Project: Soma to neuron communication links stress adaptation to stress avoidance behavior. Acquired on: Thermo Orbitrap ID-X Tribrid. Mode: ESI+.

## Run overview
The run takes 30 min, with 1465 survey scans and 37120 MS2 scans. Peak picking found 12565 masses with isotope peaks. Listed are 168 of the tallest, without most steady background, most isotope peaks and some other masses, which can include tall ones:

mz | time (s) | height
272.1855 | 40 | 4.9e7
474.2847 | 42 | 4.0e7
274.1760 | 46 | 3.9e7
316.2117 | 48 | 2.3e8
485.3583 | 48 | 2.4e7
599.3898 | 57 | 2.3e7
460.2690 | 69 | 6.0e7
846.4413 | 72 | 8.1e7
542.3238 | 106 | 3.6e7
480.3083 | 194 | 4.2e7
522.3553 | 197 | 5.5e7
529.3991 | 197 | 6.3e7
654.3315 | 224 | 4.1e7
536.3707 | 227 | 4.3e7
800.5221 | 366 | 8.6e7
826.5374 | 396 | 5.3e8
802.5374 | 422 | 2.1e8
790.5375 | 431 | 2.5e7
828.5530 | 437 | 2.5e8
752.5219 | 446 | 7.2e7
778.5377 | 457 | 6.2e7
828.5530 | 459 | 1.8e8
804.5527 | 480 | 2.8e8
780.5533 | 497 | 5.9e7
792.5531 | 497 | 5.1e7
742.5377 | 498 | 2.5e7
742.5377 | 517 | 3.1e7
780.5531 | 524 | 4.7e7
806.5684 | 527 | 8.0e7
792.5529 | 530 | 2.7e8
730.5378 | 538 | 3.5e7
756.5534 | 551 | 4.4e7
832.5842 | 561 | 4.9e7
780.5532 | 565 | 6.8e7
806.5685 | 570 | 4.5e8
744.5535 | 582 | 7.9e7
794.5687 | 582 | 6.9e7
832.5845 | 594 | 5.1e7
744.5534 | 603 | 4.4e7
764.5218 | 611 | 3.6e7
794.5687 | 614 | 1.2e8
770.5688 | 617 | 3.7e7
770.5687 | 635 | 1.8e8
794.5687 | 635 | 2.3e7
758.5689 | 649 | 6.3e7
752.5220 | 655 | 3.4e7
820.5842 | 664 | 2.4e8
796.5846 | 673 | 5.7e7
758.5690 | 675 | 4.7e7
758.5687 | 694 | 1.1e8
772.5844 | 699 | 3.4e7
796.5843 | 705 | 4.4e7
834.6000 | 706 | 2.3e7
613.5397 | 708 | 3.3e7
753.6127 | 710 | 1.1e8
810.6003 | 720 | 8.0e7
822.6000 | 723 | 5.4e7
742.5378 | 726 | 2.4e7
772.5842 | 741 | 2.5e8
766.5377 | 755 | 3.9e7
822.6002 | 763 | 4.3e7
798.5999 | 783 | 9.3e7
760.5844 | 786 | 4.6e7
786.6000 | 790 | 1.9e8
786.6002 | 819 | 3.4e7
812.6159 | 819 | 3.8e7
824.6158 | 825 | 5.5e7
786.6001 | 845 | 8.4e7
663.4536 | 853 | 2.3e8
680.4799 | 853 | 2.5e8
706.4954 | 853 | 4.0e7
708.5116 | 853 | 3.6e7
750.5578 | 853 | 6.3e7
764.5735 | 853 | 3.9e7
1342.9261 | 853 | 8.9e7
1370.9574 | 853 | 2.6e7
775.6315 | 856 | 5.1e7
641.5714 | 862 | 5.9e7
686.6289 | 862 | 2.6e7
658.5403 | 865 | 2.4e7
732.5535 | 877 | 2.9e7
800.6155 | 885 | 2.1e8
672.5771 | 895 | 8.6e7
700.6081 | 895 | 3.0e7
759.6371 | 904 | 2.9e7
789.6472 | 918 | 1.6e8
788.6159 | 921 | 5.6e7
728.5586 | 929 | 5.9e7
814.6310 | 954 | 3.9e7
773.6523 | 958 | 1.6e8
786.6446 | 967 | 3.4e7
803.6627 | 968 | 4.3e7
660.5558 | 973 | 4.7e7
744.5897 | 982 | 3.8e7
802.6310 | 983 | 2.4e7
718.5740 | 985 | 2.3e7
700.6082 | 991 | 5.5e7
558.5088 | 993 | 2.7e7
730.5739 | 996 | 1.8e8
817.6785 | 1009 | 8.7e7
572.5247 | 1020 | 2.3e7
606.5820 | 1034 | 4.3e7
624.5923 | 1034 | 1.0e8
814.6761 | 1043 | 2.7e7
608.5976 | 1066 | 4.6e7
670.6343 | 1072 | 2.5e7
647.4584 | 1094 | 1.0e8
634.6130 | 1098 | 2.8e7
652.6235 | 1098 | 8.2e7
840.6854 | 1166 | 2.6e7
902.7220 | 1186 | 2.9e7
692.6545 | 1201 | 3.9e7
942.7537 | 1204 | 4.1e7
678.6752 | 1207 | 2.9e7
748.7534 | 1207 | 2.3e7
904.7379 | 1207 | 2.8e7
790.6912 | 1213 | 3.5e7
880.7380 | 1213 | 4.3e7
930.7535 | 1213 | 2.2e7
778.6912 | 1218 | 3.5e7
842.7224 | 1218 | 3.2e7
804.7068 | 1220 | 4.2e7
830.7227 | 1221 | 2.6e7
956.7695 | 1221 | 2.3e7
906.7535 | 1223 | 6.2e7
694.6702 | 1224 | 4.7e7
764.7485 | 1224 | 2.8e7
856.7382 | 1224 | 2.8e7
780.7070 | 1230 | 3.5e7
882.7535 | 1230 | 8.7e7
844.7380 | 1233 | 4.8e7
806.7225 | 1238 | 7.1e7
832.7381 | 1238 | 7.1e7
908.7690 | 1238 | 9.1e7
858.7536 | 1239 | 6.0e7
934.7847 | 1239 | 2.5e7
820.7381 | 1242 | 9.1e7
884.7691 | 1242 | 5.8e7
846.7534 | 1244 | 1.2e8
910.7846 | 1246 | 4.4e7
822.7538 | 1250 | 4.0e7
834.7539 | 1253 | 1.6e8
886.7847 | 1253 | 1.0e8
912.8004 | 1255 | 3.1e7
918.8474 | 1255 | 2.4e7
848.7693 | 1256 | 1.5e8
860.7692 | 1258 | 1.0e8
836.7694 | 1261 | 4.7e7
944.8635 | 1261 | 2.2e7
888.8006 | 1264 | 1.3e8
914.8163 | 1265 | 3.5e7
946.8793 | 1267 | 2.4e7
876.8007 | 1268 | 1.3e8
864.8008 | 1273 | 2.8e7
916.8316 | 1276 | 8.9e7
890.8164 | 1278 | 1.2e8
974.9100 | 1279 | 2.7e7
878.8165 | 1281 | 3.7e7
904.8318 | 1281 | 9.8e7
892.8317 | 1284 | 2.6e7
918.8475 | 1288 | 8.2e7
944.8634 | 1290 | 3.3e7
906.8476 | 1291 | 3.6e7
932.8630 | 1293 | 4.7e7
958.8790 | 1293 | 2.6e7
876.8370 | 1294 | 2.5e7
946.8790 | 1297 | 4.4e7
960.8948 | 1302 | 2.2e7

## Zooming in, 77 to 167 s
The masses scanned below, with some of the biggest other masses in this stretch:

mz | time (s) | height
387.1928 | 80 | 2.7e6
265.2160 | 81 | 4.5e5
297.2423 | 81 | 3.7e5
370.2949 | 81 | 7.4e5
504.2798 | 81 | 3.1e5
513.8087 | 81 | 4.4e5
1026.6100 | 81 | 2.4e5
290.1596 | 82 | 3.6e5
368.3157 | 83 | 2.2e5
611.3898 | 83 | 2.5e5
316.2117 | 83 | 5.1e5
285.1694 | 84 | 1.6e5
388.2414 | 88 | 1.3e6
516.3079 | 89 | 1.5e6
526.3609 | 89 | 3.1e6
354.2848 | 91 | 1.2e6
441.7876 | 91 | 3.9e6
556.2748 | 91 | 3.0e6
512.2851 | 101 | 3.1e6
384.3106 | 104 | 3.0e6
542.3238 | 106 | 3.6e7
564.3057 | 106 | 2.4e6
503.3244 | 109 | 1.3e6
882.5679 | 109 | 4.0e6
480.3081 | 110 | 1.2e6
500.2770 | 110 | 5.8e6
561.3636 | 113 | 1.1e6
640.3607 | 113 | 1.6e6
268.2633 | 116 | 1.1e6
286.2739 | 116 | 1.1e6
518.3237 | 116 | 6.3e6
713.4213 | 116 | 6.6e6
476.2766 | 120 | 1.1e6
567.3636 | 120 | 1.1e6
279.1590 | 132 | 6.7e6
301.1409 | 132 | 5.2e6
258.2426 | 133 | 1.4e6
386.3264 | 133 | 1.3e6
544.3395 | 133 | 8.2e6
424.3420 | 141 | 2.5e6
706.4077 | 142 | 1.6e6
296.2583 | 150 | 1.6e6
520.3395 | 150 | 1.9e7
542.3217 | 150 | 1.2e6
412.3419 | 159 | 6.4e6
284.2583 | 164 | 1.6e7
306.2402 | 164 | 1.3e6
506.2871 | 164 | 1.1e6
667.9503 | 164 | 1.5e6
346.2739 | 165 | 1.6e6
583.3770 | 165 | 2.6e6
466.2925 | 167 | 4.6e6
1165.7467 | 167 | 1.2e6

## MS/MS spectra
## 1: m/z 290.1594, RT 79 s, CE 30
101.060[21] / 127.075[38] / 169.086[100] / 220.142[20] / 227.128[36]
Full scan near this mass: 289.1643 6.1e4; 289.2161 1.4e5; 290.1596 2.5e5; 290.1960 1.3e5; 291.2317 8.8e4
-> The ion is C13H24NO6+.
Peaks:
m/z 169.086 C9H13O3+
m/z 127.075 C7H11O2+
m/z 101.060 C5H9O2+

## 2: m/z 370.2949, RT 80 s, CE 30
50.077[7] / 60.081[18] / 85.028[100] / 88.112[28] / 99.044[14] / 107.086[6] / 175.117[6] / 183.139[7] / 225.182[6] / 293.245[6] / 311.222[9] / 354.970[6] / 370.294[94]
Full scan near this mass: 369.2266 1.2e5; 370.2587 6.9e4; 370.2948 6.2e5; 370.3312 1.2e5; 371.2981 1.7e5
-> Level 3: CAR 14:1 | C21H39NO4 | [M+H]+.
Peaks:
m/z 370.294 C21H40NO4+ (precursor)
m/z 311.222 C18H31O4+ (loss of C3H9N)
m/z 107.086 C8H11+
m/z 99.044 C5H7O2+
m/z 88.112 C5H14N+
m/z 85.028 C4H5O2+
m/z 60.081 C3H10N+

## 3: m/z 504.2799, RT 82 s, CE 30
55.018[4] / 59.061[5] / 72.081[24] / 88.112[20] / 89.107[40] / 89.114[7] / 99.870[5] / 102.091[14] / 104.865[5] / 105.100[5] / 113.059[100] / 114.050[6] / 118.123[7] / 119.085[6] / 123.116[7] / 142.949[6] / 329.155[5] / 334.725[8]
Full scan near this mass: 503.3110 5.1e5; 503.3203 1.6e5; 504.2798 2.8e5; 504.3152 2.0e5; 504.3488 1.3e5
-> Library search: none. Formula: undetermined. By mass alone: 123.116 C9H15+, 119.085 C9H11+, 118.123 C6H16NO+, 113.059 C6H9O2+, 102.091 C5H12NO+, 89.107 C4H13N2+, 88.112 C5H14N+, 72.081 C4H10N+, 59.061 C2H7N2+. The spectrum may be mixed.

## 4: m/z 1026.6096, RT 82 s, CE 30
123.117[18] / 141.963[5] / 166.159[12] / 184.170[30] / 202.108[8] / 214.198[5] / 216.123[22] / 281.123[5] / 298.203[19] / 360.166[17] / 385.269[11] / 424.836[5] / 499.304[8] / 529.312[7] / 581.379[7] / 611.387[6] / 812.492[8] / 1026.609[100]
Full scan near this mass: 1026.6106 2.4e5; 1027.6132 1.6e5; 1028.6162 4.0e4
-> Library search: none. Formula: undetermined. By mass alone: 166.159 C11H20N+, 123.117 C9H15+.

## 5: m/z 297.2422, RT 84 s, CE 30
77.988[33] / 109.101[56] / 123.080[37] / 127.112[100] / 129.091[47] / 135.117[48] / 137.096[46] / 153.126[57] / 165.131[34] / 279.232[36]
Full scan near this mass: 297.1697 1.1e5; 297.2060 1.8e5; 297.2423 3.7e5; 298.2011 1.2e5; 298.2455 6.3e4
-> The ion is C18H33O3+.
Peaks:
m/z 153.126 C10H17O+
m/z 137.096 C9H13O+
m/z 135.117 C10H15+
m/z 129.091 C7H13O2+
m/z 127.112 C8H15O+
m/z 123.080 C8H11O+
m/z 109.101 C8H13+

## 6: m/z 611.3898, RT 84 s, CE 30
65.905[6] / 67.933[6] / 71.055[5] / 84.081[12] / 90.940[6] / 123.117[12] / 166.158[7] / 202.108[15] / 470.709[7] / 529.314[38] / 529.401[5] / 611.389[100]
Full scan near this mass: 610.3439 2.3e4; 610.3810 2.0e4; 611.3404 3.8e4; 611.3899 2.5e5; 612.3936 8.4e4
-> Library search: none. Formula: undetermined. By mass alone: 166.158 C11H20N+, 84.081 C5H10N+. Often a marker: 84.081 (lysine or pipecolate immonium); isomers are possible.

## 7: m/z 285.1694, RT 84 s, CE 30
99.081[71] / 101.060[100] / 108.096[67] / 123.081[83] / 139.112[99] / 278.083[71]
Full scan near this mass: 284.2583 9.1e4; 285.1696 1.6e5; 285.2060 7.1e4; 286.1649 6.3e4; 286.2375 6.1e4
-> Ion formula probably C15H25O5+. The spectrum may be mixed.
Peaks:
m/z 139.112 C9H15O+
m/z 123.081 C8H11O+
m/z 101.060 C5H9O2+
m/z 99.081 C6H11O+

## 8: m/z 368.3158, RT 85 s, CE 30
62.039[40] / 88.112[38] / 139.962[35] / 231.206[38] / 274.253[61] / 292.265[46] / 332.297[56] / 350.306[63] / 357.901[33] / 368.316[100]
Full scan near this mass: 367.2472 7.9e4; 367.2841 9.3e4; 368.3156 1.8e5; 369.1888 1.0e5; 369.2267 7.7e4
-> Ion formula probably C22H42NO3+. A better scan would help confirm this. The spectrum may be mixed.

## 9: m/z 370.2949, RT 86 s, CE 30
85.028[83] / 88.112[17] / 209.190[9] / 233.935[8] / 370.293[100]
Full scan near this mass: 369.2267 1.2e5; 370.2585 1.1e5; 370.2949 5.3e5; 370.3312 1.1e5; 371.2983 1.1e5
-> The ion is C21H40NO4+.
Peaks:
m/z 370.293 C21H40NO4+ (precursor)
m/z 209.190 C14H25O+
m/z 88.112 C5H14N+
m/z 85.028 C4H5O2+

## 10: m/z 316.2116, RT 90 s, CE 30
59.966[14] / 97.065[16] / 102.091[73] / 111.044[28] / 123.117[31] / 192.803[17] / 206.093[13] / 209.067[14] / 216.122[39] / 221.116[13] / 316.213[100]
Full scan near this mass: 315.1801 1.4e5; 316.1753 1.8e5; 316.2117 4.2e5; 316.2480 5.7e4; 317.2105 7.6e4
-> Tentatively COC(=O)CCC(=O)OCCN1C(C)(C)CC(O)CC1(C)C (C16H29NO5, [M+H]+).
Candidates for C16H29NO5 [M+H]+, with the chance of each:
COC(=O)CCC(=O)OCCN1C(C)(C)CC(O)CC1(C)C, p=0.65
something else, p=0.35
Peaks:
m/z 316.213 C16H30NO5+ (precursor)
m/z 221.116 C13H17O3+
m/z 216.122 C10H18NO4+
m/z 123.117 C9H15+
m/z 111.044 C6H7O2+
m/z 102.091 C5H12NO+
m/z 97.065 C6H9O+

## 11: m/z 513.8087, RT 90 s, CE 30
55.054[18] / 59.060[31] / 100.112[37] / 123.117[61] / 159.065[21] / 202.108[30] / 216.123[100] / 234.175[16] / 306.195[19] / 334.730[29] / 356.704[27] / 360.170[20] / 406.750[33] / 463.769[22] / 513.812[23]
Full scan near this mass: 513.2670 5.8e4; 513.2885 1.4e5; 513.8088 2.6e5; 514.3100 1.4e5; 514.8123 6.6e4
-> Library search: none. Formula: undetermined. By mass alone: 123.117 C9H15+, 100.112 C6H14N+, 59.060 C2H7N2+, 55.054 C4H7+. The spectrum may be mixed.

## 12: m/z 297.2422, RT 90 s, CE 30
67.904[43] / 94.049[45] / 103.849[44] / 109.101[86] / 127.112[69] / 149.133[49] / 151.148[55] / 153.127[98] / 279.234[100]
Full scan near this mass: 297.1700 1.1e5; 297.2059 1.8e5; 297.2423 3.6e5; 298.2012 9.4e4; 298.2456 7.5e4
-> Ion C18H33O3+, likely [M+H]+ of C18H32O3; structure open. The spectrum may be mixed.
Peaks:
m/z 153.127 C10H17O+
m/z 151.148 C11H19+
m/z 127.112 C8H15O+
m/z 109.101 C8H13+

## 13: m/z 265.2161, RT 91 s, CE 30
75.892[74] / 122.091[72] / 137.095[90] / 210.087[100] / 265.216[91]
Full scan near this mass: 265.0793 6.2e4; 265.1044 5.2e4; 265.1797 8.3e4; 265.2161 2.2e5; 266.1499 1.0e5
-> Ion formula probably C17H29O2+. A better scan would help confirm this. The spectrum may be mixed.

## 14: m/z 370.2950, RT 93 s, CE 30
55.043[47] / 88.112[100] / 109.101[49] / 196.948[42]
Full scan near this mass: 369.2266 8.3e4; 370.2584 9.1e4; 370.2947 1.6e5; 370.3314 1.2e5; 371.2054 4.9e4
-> The ion is C21H40NO4+.
Peaks:
m/z 109.101 C8H13+
m/z 88.112 C5H14N+

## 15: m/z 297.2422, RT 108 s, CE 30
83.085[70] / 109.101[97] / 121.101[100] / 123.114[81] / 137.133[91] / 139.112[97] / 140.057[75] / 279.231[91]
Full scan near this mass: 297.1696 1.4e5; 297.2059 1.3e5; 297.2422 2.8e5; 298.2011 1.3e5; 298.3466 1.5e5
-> Tentatively the lipid FA 18:2;O (C18H32O3, [M+H]+). The spectrum may be mixed.
Peaks:
m/z 279.231 C18H31O2+ (loss of H2O)
m/z 139.112 C9H15O+
m/z 137.133 C10H17+
m/z 121.101 C9H13+
m/z 109.101 C8H13+
m/z 83.085 C6H11+

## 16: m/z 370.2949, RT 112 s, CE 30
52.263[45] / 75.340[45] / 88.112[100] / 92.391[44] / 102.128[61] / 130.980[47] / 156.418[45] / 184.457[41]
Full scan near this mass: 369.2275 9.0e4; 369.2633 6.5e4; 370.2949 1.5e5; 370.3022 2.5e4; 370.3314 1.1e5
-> Ion formula probably C21H40NO4+. Much of the strong signal is not assigned to this ion. The spectrum may be mixed.

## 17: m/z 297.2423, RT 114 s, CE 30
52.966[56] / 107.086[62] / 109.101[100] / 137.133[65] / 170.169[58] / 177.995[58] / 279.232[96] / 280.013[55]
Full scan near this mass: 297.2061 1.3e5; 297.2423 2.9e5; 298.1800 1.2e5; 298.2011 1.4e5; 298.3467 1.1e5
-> Tentatively the lipid FA 18:2;O (C18H32O3, [M+H]+). The spectrum may be mixed.
Peaks:
m/z 279.232 C18H31O2+ (loss of H2O)
m/z 137.133 C10H17+
m/z 109.101 C8H13+
m/z 107.086 C8H11+

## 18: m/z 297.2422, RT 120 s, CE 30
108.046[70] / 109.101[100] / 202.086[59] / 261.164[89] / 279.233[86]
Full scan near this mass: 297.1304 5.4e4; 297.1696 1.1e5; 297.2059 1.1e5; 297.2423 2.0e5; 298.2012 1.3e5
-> Ion C18H33O3+, likely [M+H]+ of C18H32O3; structure open. Much of the strong signal is not assigned to this ion. The spectrum may be mixed.

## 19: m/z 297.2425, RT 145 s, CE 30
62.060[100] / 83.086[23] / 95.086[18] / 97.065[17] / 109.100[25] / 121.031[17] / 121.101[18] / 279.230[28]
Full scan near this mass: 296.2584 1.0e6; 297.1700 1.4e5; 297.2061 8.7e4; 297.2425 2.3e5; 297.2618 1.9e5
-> The ion is C18H33O3+. The spectrum may be mixed.

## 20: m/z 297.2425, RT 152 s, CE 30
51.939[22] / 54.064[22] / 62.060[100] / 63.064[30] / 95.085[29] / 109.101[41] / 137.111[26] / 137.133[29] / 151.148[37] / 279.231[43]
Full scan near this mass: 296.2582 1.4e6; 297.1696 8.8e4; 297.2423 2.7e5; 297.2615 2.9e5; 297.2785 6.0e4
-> Ion C18H33O3+, likely [M+H]+ of C18H32O3; structure open. Much of the strong signal is not assigned to this ion. The spectrum may be mixed.

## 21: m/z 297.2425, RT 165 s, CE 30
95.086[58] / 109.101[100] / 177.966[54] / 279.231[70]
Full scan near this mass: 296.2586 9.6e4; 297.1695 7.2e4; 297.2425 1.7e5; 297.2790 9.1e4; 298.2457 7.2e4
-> Ion C18H33O3+, likely [M+H]+ of C18H32O3; structure open. The spectrum may be mixed.
Peaks:
m/z 279.231 C18H31O2+ (loss of H2O)
m/z 109.101 C8H13+
m/z 95.086 C7H11+

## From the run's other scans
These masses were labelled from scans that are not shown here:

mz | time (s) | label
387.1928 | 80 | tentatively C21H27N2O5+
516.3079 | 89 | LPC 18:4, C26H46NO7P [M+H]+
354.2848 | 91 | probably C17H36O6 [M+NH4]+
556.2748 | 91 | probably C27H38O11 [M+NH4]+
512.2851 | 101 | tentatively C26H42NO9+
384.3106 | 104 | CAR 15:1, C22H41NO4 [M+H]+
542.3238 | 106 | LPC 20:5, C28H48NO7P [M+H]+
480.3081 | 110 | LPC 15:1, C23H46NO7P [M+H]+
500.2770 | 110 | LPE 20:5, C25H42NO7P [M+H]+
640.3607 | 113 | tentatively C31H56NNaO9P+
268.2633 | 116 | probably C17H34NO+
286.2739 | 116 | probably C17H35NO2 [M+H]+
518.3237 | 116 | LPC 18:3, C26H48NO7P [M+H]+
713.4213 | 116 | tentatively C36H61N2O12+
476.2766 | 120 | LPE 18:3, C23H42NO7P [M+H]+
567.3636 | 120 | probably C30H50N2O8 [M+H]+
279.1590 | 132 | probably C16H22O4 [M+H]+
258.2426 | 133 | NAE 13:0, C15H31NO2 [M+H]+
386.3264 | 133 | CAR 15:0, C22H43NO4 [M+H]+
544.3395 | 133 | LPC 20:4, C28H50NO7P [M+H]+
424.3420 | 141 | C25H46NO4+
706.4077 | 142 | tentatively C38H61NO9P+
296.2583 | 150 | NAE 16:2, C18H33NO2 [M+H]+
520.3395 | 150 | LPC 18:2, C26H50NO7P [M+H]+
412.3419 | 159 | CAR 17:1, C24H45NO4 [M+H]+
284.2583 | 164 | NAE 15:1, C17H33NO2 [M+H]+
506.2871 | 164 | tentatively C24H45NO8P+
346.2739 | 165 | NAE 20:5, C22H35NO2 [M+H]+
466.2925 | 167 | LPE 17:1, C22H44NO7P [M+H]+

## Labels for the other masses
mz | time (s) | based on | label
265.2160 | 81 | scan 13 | tentatively C17H29O2+ (the spectrum may be mixed)
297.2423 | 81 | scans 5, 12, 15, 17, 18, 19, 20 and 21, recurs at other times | tentatively FA 18:2;O, C18H32O3 [M+H]+ (the spectrum may be mixed) (perhaps background, or a peak's tail)
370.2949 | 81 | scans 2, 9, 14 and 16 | CAR 14:1, C21H39NO4 [M+H]+
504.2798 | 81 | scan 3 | not assigned
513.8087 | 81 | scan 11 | not assigned
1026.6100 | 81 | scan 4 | not assigned
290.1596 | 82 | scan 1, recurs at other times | C13H24NO6+ (perhaps background, or a peak's tail)
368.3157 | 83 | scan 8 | tentatively C22H42NO3+ (the spectrum may be mixed)
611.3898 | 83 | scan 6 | not assigned
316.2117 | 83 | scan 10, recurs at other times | tentatively COC(=O)CCC(=O)OCCN1C(C)(C)CC(O)CC1(C)C, C16H29NO5 [M+H]+, usually a lab contaminant (perhaps background, or a peak's tail)
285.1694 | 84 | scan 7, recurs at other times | tentatively C15H25O5+ (the spectrum may be mixed) (perhaps background, or a peak's tail)
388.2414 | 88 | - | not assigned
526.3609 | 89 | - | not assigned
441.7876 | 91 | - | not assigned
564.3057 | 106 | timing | probably [M+Na]+ of the molecule that gives 542.3238 (LPC 20:5)
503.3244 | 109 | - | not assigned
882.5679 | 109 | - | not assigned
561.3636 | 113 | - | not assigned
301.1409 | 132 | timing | probably [M+Na]+ of the molecule that gives 279.1590 (C16H22O4)
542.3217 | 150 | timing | probably [M+Na]+ of the molecule that gives 520.3395 (LPC 18:2)
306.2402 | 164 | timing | probably [M+Na]+ of the molecule that gives 284.2583 (NAE 15:1)
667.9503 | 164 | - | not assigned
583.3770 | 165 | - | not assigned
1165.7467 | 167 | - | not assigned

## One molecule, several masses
- At 106 s, 2 masses probably come from one molecule, LPC 20:5 (C28H48NO7P): 542.3238 [M+H]+ and 564.3057 [M+Na]+.
- At 132 s, 2 masses probably come from one molecule, C16H22O4: 279.1590 [M+H]+ and 301.1409 [M+Na]+.
- At 150 s, 2 masses probably come from one molecule, LPC 18:2 (C26H50NO7P): 520.3395 [M+H]+ and 542.3217 [M+Na]+.
- At 164 s, 2 masses probably come from one molecule, NAE 15:1 (C17H33NO2): 284.2583 [M+H]+ and 306.2402 [M+Na]+.